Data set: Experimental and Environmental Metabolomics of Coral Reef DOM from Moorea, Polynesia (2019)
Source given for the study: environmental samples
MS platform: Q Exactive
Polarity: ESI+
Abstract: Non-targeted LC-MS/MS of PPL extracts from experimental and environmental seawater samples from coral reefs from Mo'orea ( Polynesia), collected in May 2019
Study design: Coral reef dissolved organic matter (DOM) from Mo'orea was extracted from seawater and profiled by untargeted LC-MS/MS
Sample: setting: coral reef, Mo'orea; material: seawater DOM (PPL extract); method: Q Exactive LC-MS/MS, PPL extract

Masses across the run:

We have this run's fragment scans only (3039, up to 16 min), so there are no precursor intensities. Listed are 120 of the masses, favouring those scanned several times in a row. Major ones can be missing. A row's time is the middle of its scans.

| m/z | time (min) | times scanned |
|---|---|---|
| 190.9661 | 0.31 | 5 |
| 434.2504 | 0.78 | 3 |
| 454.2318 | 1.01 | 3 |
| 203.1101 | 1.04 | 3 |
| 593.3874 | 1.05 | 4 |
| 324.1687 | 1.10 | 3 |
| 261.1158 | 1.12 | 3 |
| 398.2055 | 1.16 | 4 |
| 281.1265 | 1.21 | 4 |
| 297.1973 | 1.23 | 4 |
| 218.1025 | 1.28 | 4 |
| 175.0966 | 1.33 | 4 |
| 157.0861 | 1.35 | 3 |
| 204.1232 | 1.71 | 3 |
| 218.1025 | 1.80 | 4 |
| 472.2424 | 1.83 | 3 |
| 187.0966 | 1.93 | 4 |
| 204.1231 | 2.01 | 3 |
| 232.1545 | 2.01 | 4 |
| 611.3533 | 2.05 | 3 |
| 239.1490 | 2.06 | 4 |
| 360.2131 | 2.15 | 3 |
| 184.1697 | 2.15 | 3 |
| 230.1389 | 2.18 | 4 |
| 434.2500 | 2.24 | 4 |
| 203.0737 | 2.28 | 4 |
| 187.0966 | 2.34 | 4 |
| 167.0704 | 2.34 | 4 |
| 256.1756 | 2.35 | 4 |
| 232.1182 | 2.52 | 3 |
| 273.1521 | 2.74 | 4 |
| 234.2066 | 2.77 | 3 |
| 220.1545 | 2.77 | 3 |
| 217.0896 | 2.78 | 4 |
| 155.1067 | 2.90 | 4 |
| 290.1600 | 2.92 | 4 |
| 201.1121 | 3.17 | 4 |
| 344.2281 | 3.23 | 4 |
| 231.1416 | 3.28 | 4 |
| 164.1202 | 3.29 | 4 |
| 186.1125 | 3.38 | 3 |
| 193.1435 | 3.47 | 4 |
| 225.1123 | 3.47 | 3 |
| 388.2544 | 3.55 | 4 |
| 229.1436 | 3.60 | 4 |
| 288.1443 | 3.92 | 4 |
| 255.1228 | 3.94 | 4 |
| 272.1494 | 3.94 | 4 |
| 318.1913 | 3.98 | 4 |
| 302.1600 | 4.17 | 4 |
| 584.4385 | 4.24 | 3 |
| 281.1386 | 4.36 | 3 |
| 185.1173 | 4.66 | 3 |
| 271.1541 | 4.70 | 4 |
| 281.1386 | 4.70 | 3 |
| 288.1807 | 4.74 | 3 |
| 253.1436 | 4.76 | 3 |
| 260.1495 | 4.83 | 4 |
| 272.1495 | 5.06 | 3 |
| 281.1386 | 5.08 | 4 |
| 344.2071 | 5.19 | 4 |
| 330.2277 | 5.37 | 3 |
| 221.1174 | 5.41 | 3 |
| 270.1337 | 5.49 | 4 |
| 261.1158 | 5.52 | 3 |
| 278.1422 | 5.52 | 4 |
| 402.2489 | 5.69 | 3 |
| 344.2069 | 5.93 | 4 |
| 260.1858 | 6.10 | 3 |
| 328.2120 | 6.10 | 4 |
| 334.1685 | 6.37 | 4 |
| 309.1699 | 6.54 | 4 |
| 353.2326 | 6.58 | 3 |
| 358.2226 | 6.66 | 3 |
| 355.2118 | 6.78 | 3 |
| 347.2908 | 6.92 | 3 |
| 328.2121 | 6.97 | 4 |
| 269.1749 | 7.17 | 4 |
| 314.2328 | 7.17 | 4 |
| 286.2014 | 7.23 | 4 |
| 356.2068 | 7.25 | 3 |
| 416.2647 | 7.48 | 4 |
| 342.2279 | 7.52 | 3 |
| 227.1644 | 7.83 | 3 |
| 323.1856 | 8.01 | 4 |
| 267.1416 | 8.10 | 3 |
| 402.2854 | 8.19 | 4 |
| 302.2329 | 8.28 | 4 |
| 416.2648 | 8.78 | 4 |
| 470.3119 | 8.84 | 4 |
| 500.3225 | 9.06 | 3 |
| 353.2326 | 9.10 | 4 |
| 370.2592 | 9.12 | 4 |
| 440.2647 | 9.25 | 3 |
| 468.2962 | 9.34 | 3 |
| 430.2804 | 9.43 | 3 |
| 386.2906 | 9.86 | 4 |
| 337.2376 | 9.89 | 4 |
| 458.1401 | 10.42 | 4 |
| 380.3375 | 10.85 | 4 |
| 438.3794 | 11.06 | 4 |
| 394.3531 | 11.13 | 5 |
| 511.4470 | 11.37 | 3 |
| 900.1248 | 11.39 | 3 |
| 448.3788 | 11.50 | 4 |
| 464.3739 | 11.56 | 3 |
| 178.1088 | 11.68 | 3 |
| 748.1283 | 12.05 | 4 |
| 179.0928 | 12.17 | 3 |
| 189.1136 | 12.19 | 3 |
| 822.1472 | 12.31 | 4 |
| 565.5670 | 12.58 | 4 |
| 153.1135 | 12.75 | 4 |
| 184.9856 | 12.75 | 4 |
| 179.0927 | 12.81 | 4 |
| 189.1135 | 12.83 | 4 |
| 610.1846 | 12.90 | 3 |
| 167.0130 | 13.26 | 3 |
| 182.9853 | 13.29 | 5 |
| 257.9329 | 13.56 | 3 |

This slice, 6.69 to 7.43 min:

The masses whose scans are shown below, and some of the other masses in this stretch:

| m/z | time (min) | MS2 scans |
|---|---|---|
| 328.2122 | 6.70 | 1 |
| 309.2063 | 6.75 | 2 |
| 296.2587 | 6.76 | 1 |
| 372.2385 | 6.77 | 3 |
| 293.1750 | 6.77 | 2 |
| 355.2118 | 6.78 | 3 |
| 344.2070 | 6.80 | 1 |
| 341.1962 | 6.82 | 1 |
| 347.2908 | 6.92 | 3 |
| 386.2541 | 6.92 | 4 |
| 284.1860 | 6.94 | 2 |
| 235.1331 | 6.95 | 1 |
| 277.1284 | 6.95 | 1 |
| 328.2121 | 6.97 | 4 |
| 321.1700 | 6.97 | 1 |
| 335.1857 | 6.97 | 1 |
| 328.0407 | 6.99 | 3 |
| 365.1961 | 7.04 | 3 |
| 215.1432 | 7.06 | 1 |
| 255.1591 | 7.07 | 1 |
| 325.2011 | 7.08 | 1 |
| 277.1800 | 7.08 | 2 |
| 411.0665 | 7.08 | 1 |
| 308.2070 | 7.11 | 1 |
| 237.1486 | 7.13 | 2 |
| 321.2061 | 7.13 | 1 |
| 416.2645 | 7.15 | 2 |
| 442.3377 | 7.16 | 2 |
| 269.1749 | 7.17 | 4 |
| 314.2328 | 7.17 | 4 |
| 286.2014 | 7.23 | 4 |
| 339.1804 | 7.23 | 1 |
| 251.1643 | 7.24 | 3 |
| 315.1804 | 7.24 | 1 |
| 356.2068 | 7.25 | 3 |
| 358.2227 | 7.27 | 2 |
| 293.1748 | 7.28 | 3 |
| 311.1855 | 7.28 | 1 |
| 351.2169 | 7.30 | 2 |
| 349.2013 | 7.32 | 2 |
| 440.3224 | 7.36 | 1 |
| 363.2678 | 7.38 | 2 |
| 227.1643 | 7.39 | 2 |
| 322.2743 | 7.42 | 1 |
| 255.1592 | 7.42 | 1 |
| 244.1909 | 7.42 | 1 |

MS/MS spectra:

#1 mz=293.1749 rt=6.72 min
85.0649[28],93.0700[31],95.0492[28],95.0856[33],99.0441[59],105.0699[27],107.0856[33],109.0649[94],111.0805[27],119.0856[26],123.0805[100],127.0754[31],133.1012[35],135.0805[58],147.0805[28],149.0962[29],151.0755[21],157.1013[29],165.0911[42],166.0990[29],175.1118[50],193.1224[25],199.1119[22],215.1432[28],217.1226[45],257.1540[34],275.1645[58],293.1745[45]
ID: Composition C17H25O4+; not identified further.
Assigned peaks: 293.1745 = C17H25O4+ precursor; 275.1645 = C17H23O3+; 257.1540 = C17H21O2+; 217.1226 = C14H17O2+; 215.1432 = C15H19O+; 199.1119 = C14H15O+; 193.1224 = C12H17O2+; 175.1118 = C12H15O+; 166.0990 = C10H14O2+•; 165.0911 = C10H13O2+; 157.1013 = C12H13+; 151.0755 = C9H11O2+; 147.0805 = C10H11O+; 127.0754 = C7H11O2+; 119.0856 = C9H11+; 111.0805 = C7H11O+; 109.0649 = C7H9O+; 107.0856 = C8H11+; 105.0699 = C8H9+; 99.0441 = C5H7O2+; 95.0856 = C7H11+; 95.0492 = C6H7O+; 93.0700 = C7H9+; 85.0649 = C5H9O+

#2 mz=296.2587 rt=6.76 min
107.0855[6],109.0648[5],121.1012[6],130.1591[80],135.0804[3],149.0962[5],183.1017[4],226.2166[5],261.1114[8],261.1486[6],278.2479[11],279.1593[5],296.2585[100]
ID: Composition C18H34NO2+; not identified further.
Assigned peaks: 296.2585 = C18H34NO2+ precursor; 278.2479 = C18H32NO+; 226.2166 = C14H28NO+; 130.1591 = C8H20N+; 109.0648 = C7H9O+; 107.0855 = C8H11+

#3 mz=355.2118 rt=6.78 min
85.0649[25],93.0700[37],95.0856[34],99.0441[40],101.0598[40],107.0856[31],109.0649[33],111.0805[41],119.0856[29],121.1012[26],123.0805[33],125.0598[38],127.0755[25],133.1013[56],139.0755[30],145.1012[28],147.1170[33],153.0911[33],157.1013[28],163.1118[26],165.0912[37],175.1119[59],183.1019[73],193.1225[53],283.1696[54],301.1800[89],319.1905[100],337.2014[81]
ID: Composition C19H31O6+; not identified further.
Assigned peaks: 337.2014 = C19H29O5+; 319.1905 = C19H27O4+; 301.1800 = C19H25O3+; 283.1696 = C19H23O2+; 193.1225 = C12H17O2+; 183.1019 = C10H15O3+; 175.1119 = C12H15O+; 165.0912 = C10H13O2+; 163.1118 = C11H15O+; 157.1013 = C12H13+; 153.0911 = C9H13O2+; 147.1170 = C11H15+; 139.0755 = C8H11O2+; 127.0755 = C7H11O2+; 125.0598 = C7H9O2+; 119.0856 = C9H11+; 111.0805 = C7H11O+; 109.0649 = C7H9O+; 107.0856 = C8H11+; 101.0598 = C5H9O2+; 99.0441 = C5H7O2+; 95.0856 = C7H11+; 93.0700 = C7H9+; 85.0649 = C5H9O+

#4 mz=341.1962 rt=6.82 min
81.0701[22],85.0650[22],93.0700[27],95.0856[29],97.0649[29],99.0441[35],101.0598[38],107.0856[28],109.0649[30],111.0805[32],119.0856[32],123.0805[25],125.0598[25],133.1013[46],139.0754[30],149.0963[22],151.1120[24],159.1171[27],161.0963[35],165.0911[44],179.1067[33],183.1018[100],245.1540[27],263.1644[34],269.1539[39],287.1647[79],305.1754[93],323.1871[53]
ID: Composition C18H29O6+; not identified further.
Assigned peaks: 305.1754 = C18H25O4+; 287.1647 = C18H23O3+; 269.1539 = C18H21O2+; 263.1644 = C16H23O3+; 245.1540 = C16H21O2+; 183.1018 = C10H15O3+; 179.1067 = C11H15O2+; 165.0911 = C10H13O2+; 161.0963 = C11H13O+; 159.1171 = C12H15+; 151.1120 = C10H15O+; 139.0754 = C8H11O2+; 125.0598 = C7H9O2+; 119.0856 = C9H11+; 111.0805 = C7H11O+; 109.0649 = C7H9O+; 107.0856 = C8H11+; 101.0598 = C5H9O2+; 99.0441 = C5H7O2+; 97.0649 = C6H9O+; 95.0856 = C7H11+; 93.0700 = C7H9+; 85.0650 = C5H9O+; 81.0701 = C6H9+

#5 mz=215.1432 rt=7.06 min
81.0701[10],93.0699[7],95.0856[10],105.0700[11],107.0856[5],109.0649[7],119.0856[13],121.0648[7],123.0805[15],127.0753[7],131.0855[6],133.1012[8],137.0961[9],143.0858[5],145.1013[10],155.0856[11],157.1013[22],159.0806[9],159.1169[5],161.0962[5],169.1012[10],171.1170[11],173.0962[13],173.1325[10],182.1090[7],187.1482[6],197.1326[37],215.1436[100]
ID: Composition C15H19O+; not identified further.
Assigned peaks: 215.1436 = C15H19O+ precursor; 197.1326 = C15H17+; 187.1482 = C14H19+; 182.1090 = C14H14+•; 173.1325 = C13H17+; 173.0962 = C12H13O+; 171.1170 = C13H15+; 169.1012 = C13H13+; 161.0962 = C11H13O+; 159.1169 = C12H15+; 159.0806 = C11H11O+; 157.1013 = C12H13+; 155.0856 = C12H11+; 143.0858 = C11H11+; 137.0961 = C9H13O+; 131.0855 = C10H11+; 121.0648 = C8H9O+; 119.0856 = C9H11+; 109.0649 = C7H9O+; 107.0856 = C8H11+; 105.0700 = C8H9+; 95.0856 = C7H11+; 93.0699 = C7H9+; 81.0701 = C6H9+

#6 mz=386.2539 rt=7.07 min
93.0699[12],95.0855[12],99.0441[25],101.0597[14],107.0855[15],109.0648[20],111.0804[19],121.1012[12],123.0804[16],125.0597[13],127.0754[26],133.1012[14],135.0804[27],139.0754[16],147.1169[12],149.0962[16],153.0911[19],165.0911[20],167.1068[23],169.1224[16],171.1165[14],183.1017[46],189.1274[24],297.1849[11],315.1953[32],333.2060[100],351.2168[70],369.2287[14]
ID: Ion C20H36NO6+, likely [M+NH4]+ of C20H32O6; structure open.
Assigned peaks: 351.2168 = C20H31O5+; 333.2060 = C20H29O4+; 315.1953 = C20H27O3+; 297.1849 = C20H25O2+; 189.1274 = C13H17O+; 183.1017 = C10H15O3+; 171.1165 = C13H15+; 169.1224 = C10H17O2+; 167.1068 = C10H15O2+; 165.0911 = C10H13O2+; 153.0911 = C9H13O2+; 147.1169 = C11H15+; 139.0754 = C8H11O2+; 127.0754 = C7H11O2+; 125.0597 = C7H9O2+; 111.0804 = C7H11O+; 109.0648 = C7H9O+; 107.0855 = C8H11+; 101.0597 = C5H9O2+; 99.0441 = C5H7O2+; 95.0855 = C7H11+; 93.0699 = C7H9+

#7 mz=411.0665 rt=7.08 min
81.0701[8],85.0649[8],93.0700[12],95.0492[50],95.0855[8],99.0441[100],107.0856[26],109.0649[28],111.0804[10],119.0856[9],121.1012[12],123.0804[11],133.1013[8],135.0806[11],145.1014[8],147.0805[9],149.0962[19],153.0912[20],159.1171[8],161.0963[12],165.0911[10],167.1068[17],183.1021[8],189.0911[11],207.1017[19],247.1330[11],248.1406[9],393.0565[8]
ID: By mass alone: 167.1068 C10H15O2+, 165.0911 C10H13O2+, 159.1171 C12H15+, 153.0912 C9H13O2+, 119.0856 C9H11+, 111.0804 C7H11O+, 109.0649 C7H9O+, 107.0856 C8H11+, 99.0441 C5H7O2+, 95.0855 C7H11+, 95.0492 C6H7O+, 93.0700 C7H9+, 85.0649 C5H9O+, 81.0701 C6H9+. Ranked ion formulas (unconfirmed): C16H20BrN4O4+, score 0.42; C23H16NaO4S+, score 0.11; C19H20ClO6S+, score 0.08.

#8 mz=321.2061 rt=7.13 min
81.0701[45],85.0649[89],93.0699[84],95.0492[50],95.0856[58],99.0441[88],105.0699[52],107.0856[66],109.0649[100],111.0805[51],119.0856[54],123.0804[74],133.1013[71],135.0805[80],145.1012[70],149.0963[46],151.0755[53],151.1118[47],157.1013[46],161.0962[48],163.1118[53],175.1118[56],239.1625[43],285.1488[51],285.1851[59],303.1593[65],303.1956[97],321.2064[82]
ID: Composition C19H29O4+; not identified further.
Assigned peaks: 321.2064 = C19H29O4+ precursor; 303.1956 = C19H27O3+; 285.1851 = C19H25O2+; 175.1118 = C12H15O+; 163.1118 = C11H15O+; 161.0962 = C11H13O+; 157.1013 = C12H13+; 151.1118 = C10H15O+; 151.0755 = C9H11O2+; 119.0856 = C9H11+; 111.0805 = C7H11O+; 109.0649 = C7H9O+; 107.0856 = C8H11+; 105.0699 = C8H9+; 99.0441 = C5H7O2+; 95.0856 = C7H11+; 95.0492 = C6H7O+; 93.0699 = C7H9+; 85.0649 = C5H9O+; 81.0701 = C6H9+

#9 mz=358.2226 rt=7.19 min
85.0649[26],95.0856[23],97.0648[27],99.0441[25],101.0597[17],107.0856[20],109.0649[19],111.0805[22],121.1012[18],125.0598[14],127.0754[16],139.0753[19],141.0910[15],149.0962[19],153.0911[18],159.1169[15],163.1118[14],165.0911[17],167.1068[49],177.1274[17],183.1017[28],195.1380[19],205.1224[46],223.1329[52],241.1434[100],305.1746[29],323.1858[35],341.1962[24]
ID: Ion C18H32NO6+, likely [M+NH4]+ of C18H28O6; structure open.
Assigned peaks: 341.1962 = C18H29O6+; 323.1858 = C18H27O5+; 305.1746 = C18H25O4+; 241.1434 = C13H21O4+; 223.1329 = C13H19O3+; 195.1380 = C12H19O2+; 183.1017 = C10H15O3+; 177.1274 = C12H17O+; 167.1068 = C10H15O2+; 165.0911 = C10H13O2+; 163.1118 = C11H15O+; 159.1169 = C12H15+; 153.0911 = C9H13O2+; 141.0910 = C8H13O2+; 139.0753 = C8H11O2+; 127.0754 = C7H11O2+; 125.0598 = C7H9O2+; 111.0805 = C7H11O+; 109.0649 = C7H9O+; 107.0856 = C8H11+; 101.0597 = C5H9O2+; 99.0441 = C5H7O2+; 97.0648 = C6H9O+; 95.0856 = C7H11+; 85.0649 = C5H9O+

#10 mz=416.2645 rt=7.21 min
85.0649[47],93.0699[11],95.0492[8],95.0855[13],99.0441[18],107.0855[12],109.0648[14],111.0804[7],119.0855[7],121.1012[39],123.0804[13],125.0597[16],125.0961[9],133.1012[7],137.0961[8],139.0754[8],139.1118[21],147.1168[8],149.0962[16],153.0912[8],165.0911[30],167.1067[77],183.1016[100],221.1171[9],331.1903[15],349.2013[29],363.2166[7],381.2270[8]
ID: Ion C21H38NO7+, likely [M+NH4]+ of C21H34O7; structure open.
Assigned peaks: 381.2270 = C21H33O6+; 363.2166 = C21H31O5+; 349.2013 = C20H29O5+; 331.1903 = C20H27O4+; 221.1171 = C13H17O3+; 183.1016 = C10H15O3+; 167.1067 = C10H15O2+; 165.0911 = C10H13O2+; 153.0912 = C9H13O2+; 147.1168 = C11H15+; 139.1118 = C9H15O+; 139.0754 = C8H11O2+; 137.0961 = C9H13O+; 125.0961 = C8H13O+; 125.0597 = C7H9O2+; 119.0855 = C9H11+; 111.0804 = C7H11O+; 109.0648 = C7H9O+; 107.0855 = C8H11+; 99.0441 = C5H7O2+; 95.0855 = C7H11+; 95.0492 = C6H7O+; 93.0699 = C7H9+; 85.0649 = C5H9O+

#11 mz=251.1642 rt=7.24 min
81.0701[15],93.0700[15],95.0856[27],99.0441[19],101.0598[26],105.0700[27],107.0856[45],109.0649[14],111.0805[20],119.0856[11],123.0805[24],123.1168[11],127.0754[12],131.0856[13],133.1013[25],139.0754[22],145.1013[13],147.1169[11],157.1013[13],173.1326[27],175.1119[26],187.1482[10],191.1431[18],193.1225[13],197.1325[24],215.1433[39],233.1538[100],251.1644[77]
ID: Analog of 7-methylidene-10-oxo-4-propan-2-ylundec-5-enoic acid (C=C(C=CC(CCC(=O)O)C(C)C)CCC(C)=O); mass difference -2.0157, -H2. (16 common, 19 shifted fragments) Formula C15H22O3, [M+H]+. The link is tentative.
Assigned peaks: 251.1644 = C15H23O3+ precursor; 233.1538 = C15H21O2+; 215.1433 = C15H19O+; 197.1325 = C15H17+; 193.1225 = C12H17O2+; 191.1431 = C13H19O+; 187.1482 = C14H19+; 175.1119 = C12H15O+; 173.1326 = C13H17+; 157.1013 = C12H13+; 147.1169 = C11H15+; 139.0754 = C8H11O2+; 131.0856 = C10H11+; 127.0754 = C7H11O2+; 119.0856 = C9H11+; 111.0805 = C7H11O+; 109.0649 = C7H9O+; 107.0856 = C8H11+; 105.0700 = C8H9+; 101.0598 = C5H9O2+; 99.0441 = C5H7O2+; 95.0856 = C7H11+; 93.0700 = C7H9+; 81.0701 = C6H9+

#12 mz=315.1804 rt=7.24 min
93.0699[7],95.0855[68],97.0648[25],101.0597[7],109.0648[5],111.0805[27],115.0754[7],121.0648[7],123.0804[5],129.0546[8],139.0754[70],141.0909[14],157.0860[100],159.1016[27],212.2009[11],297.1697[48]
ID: Composition C16H27O6+; not identified further.
Assigned peaks: 297.1697 = C16H25O5+; 159.1016 = C8H15O3+; 157.0860 = C8H13O3+; 141.0909 = C8H13O2+; 139.0754 = C8H11O2+; 129.0546 = C6H9O3+; 121.0648 = C8H9O+; 115.0754 = C6H11O2+; 111.0805 = C7H11O+; 109.0648 = C7H9O+; 101.0597 = C5H9O2+; 97.0648 = C6H9O+; 95.0855 = C7H11+; 93.0699 = C7H9+

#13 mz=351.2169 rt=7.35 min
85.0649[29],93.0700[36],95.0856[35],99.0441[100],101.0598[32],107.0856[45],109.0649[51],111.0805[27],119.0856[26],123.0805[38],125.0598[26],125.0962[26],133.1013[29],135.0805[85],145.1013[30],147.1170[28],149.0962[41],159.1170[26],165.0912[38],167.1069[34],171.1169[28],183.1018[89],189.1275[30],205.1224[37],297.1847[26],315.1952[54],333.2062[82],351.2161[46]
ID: Composition C20H31O5+; not identified further.
Assigned peaks: 351.2161 = C20H31O5+ precursor; 333.2062 = C20H29O4+; 315.1952 = C20H27O3+; 297.1847 = C20H25O2+; 205.1224 = C13H17O2+; 189.1275 = C13H17O+; 183.1018 = C10H15O3+; 171.1169 = C13H15+; 167.1069 = C10H15O2+; 165.0912 = C10H13O2+; 159.1170 = C12H15+; 147.1170 = C11H15+; 125.0962 = C8H13O+; 125.0598 = C7H9O2+; 119.0856 = C9H11+; 111.0805 = C7H11O+; 109.0649 = C7H9O+; 107.0856 = C8H11+; 101.0598 = C5H9O2+; 99.0441 = C5H7O2+; 95.0856 = C7H11+; 93.0700 = C7H9+; 85.0649 = C5H9O+

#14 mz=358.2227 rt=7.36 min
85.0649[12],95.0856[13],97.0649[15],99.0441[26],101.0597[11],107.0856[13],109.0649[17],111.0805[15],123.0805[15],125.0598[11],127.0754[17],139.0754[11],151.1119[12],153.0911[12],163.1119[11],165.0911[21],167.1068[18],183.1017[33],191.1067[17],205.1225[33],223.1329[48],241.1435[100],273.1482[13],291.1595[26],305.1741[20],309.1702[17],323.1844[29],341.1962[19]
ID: Composition C18H32NO6+; not identified further.
Assigned peaks: 341.1962 = C18H29O6+; 309.1702 = C17H25O5+; 305.1741 = C18H25O4+; 291.1595 = C17H23O4+; 273.1482 = C17H21O3+; 241.1435 = C13H21O4+; 223.1329 = C13H19O3+; 191.1067 = C12H15O2+; 183.1017 = C10H15O3+; 167.1068 = C10H15O2+; 165.0911 = C10H13O2+; 163.1119 = C11H15O+; 153.0911 = C9H13O2+; 151.1119 = C10H15O+; 139.0754 = C8H11O2+; 127.0754 = C7H11O2+; 125.0598 = C7H9O2+; 111.0805 = C7H11O+; 109.0649 = C7H9O+; 107.0856 = C8H11+; 101.0597 = C5H9O2+; 99.0441 = C5H7O2+; 97.0649 = C6H9O+; 95.0856 = C7H11+; 85.0649 = C5H9O+

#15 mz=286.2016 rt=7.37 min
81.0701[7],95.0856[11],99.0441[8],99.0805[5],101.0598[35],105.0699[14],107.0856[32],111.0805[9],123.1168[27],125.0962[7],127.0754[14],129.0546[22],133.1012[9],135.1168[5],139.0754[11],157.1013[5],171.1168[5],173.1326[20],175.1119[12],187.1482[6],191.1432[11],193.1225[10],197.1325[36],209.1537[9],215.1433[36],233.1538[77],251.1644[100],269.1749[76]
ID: Ion C15H28NO4+, likely [M+NH4]+ of C15H24O4; structure open.
Assigned peaks: 269.1749 = C15H25O4+; 251.1644 = C15H23O3+; 233.1538 = C15H21O2+; 215.1433 = C15H19O+; 209.1537 = C13H21O2+; 197.1325 = C15H17+; 193.1225 = C12H17O2+; 191.1432 = C13H19O+; 187.1482 = C14H19+; 175.1119 = C12H15O+; 173.1326 = C13H17+; 171.1168 = C13H15+; 157.1013 = C12H13+; 139.0754 = C8H11O2+; 135.1168 = C10H15+; 129.0546 = C6H9O3+; 127.0754 = C7H11O2+; 125.0962 = C8H13O+; 123.1168 = C9H15+; 111.0805 = C7H11O+; 107.0856 = C8H11+; 105.0699 = C8H9+; 101.0598 = C5H9O2+; 99.0805 = C6H11O+; 99.0441 = C5H7O2+; 95.0856 = C7H11+; 81.0701 = C6H9+

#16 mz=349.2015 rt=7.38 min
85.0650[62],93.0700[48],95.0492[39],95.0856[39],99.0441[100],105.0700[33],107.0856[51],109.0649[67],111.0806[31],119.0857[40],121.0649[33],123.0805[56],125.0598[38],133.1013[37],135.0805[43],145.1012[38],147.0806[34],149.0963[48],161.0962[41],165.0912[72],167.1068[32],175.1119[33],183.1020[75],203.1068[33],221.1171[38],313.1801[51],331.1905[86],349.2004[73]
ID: Composition C20H29O5+; not identified further.
Assigned peaks: 349.2004 = C20H29O5+ precursor; 331.1905 = C20H27O4+; 313.1801 = C20H25O3+; 221.1171 = C13H17O3+; 203.1068 = C13H15O2+; 183.1020 = C10H15O3+; 175.1119 = C12H15O+; 167.1068 = C10H15O2+; 165.0912 = C10H13O2+; 161.0962 = C11H13O+; 147.0806 = C10H11O+; 125.0598 = C7H9O2+; 121.0649 = C8H9O+; 119.0857 = C9H11+; 111.0806 = C7H11O+; 109.0649 = C7H9O+; 107.0856 = C8H11+; 105.0700 = C8H9+; 99.0441 = C5H7O2+; 95.0856 = C7H11+; 95.0492 = C6H7O+; 93.0700 = C7H9+; 85.0650 = C5H9O+

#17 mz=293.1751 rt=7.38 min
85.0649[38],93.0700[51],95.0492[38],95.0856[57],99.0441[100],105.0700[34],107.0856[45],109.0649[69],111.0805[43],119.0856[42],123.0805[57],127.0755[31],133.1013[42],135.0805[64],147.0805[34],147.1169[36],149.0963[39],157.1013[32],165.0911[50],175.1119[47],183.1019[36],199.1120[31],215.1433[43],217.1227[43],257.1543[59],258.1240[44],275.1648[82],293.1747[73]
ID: Composition C17H25O4+; not identified further.
Assigned peaks: 293.1747 = C17H25O4+ precursor; 275.1648 = C17H23O3+; 257.1543 = C17H21O2+; 217.1227 = C14H17O2+; 215.1433 = C15H19O+; 199.1120 = C14H15O+; 183.1019 = C10H15O3+; 175.1119 = C12H15O+; 165.0911 = C10H13O2+; 157.1013 = C12H13+; 147.1169 = C11H15+; 147.0805 = C10H11O+; 127.0755 = C7H11O2+; 119.0856 = C9H11+; 111.0805 = C7H11O+; 109.0649 = C7H9O+; 107.0856 = C8H11+; 105.0700 = C8H9+; 99.0441 = C5H7O2+; 95.0856 = C7H11+; 95.0492 = C6H7O+; 93.0700 = C7H9+; 85.0649 = C5H9O+

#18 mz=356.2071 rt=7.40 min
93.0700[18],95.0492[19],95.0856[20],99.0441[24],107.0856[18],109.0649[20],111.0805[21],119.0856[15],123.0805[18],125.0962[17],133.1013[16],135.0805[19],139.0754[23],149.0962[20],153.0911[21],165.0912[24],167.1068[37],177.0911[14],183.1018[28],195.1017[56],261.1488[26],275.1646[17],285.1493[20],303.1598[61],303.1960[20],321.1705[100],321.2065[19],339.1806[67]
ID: Ion C18H30NO6+, likely [M+NH4]+ of C18H26O6; structure open.
Assigned peaks: 339.1806 = C18H27O6+; 321.1705 = C18H25O5+; 303.1598 = C18H23O4+; 285.1493 = C18H21O3+; 275.1646 = C17H23O3+; 261.1488 = C16H21O3+; 195.1017 = C11H15O3+; 183.1018 = C10H15O3+; 177.0911 = C11H13O2+; 167.1068 = C10H15O2+; 165.0912 = C10H13O2+; 153.0911 = C9H13O2+; 139.0754 = C8H11O2+; 125.0962 = C8H13O+; 119.0856 = C9H11+; 111.0805 = C7H11O+; 109.0649 = C7H9O+; 107.0856 = C8H11+; 99.0441 = C5H7O2+; 95.0856 = C7H11+; 95.0492 = C6H7O+; 93.0700 = C7H9+

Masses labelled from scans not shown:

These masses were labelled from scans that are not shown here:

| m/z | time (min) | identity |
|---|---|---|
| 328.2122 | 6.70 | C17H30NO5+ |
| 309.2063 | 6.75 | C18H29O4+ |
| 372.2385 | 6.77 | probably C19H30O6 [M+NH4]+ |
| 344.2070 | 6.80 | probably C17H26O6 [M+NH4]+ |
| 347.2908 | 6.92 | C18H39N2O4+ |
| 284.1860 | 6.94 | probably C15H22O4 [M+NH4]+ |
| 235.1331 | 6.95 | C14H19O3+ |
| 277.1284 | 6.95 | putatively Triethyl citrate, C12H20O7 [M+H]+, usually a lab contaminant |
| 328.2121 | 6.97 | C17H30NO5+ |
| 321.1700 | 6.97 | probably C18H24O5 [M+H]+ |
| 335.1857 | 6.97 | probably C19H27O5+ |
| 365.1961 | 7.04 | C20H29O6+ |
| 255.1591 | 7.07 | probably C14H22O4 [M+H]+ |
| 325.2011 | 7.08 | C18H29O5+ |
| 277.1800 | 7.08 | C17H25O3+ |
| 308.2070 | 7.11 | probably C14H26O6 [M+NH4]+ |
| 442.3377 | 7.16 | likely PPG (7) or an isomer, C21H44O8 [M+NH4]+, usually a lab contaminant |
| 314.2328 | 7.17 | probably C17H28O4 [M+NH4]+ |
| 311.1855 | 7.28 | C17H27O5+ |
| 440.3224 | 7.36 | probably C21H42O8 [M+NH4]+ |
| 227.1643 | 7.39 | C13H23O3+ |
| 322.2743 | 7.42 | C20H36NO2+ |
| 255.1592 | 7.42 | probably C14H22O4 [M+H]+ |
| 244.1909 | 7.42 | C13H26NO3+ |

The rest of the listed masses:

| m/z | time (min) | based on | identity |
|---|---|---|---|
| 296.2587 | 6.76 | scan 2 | C18H34NO2+ |
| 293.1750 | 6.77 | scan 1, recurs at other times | C17H25O4+ (perhaps background, or a peak's tail) |
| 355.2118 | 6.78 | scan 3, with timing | probably [M+H]+ of the molecule that gives 372.2385 (C19H30O6) |
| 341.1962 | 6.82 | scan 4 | C18H29O6+ |
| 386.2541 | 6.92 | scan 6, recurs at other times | probably C20H32O6 [M+NH4]+ (perhaps background, or a peak's tail) |
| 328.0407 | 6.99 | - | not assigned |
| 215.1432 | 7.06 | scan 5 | C15H19O+ |
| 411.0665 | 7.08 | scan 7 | not assigned |
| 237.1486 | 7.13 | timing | probably [M+H-H2O]+ of the molecule that gives 255.1591 (C14H22O4) |
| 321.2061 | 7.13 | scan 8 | C19H29O4+ |
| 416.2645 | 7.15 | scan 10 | probably C21H34O7 [M+NH4]+ |
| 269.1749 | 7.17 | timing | probably [M+H]+ of the molecule that gives 286.2014 (C15H24O4) |
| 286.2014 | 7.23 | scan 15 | probably C15H24O4 [M+NH4]+ |
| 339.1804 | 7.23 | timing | probably [M+H]+ of the molecule that gives 356.2068 (C18H26O6) |
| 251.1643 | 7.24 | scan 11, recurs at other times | probably C15H22O3 [M+H]+ (perhaps background, or a peak's tail) |
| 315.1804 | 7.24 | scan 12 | C16H27O6+ |
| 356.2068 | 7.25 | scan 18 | probably C18H26O6 [M+NH4]+ |
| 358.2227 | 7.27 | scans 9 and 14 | probably C18H28O6 [M+NH4]+ |
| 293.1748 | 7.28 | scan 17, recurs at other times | C17H25O4+ (perhaps background, or a peak's tail) |
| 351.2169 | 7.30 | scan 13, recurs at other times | C20H31O5+ (perhaps background, or a peak's tail) |
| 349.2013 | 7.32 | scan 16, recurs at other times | C20H29O5+ (perhaps background, or a peak's tail) |
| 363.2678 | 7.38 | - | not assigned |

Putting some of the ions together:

- At 6.77 min, 2 masses probably come from one molecule, C19H30O6: 372.2385 [M+NH4]+ and 355.2118 [M+H]+.
- At 7.07 min, 2 masses probably come from one molecule, C14H22O4: 255.1591 [M+H]+ and 237.1486 [M+H-H2O]+.
- At 7.23 min, 2 masses probably come from one molecule, C15H24O4: 286.2014 [M+NH4]+ and 269.1749 [M+H]+.
- At 7.25 min, 2 masses probably come from one molecule, C18H26O6: 356.2068 [M+NH4]+ and 339.1804 [M+H]+.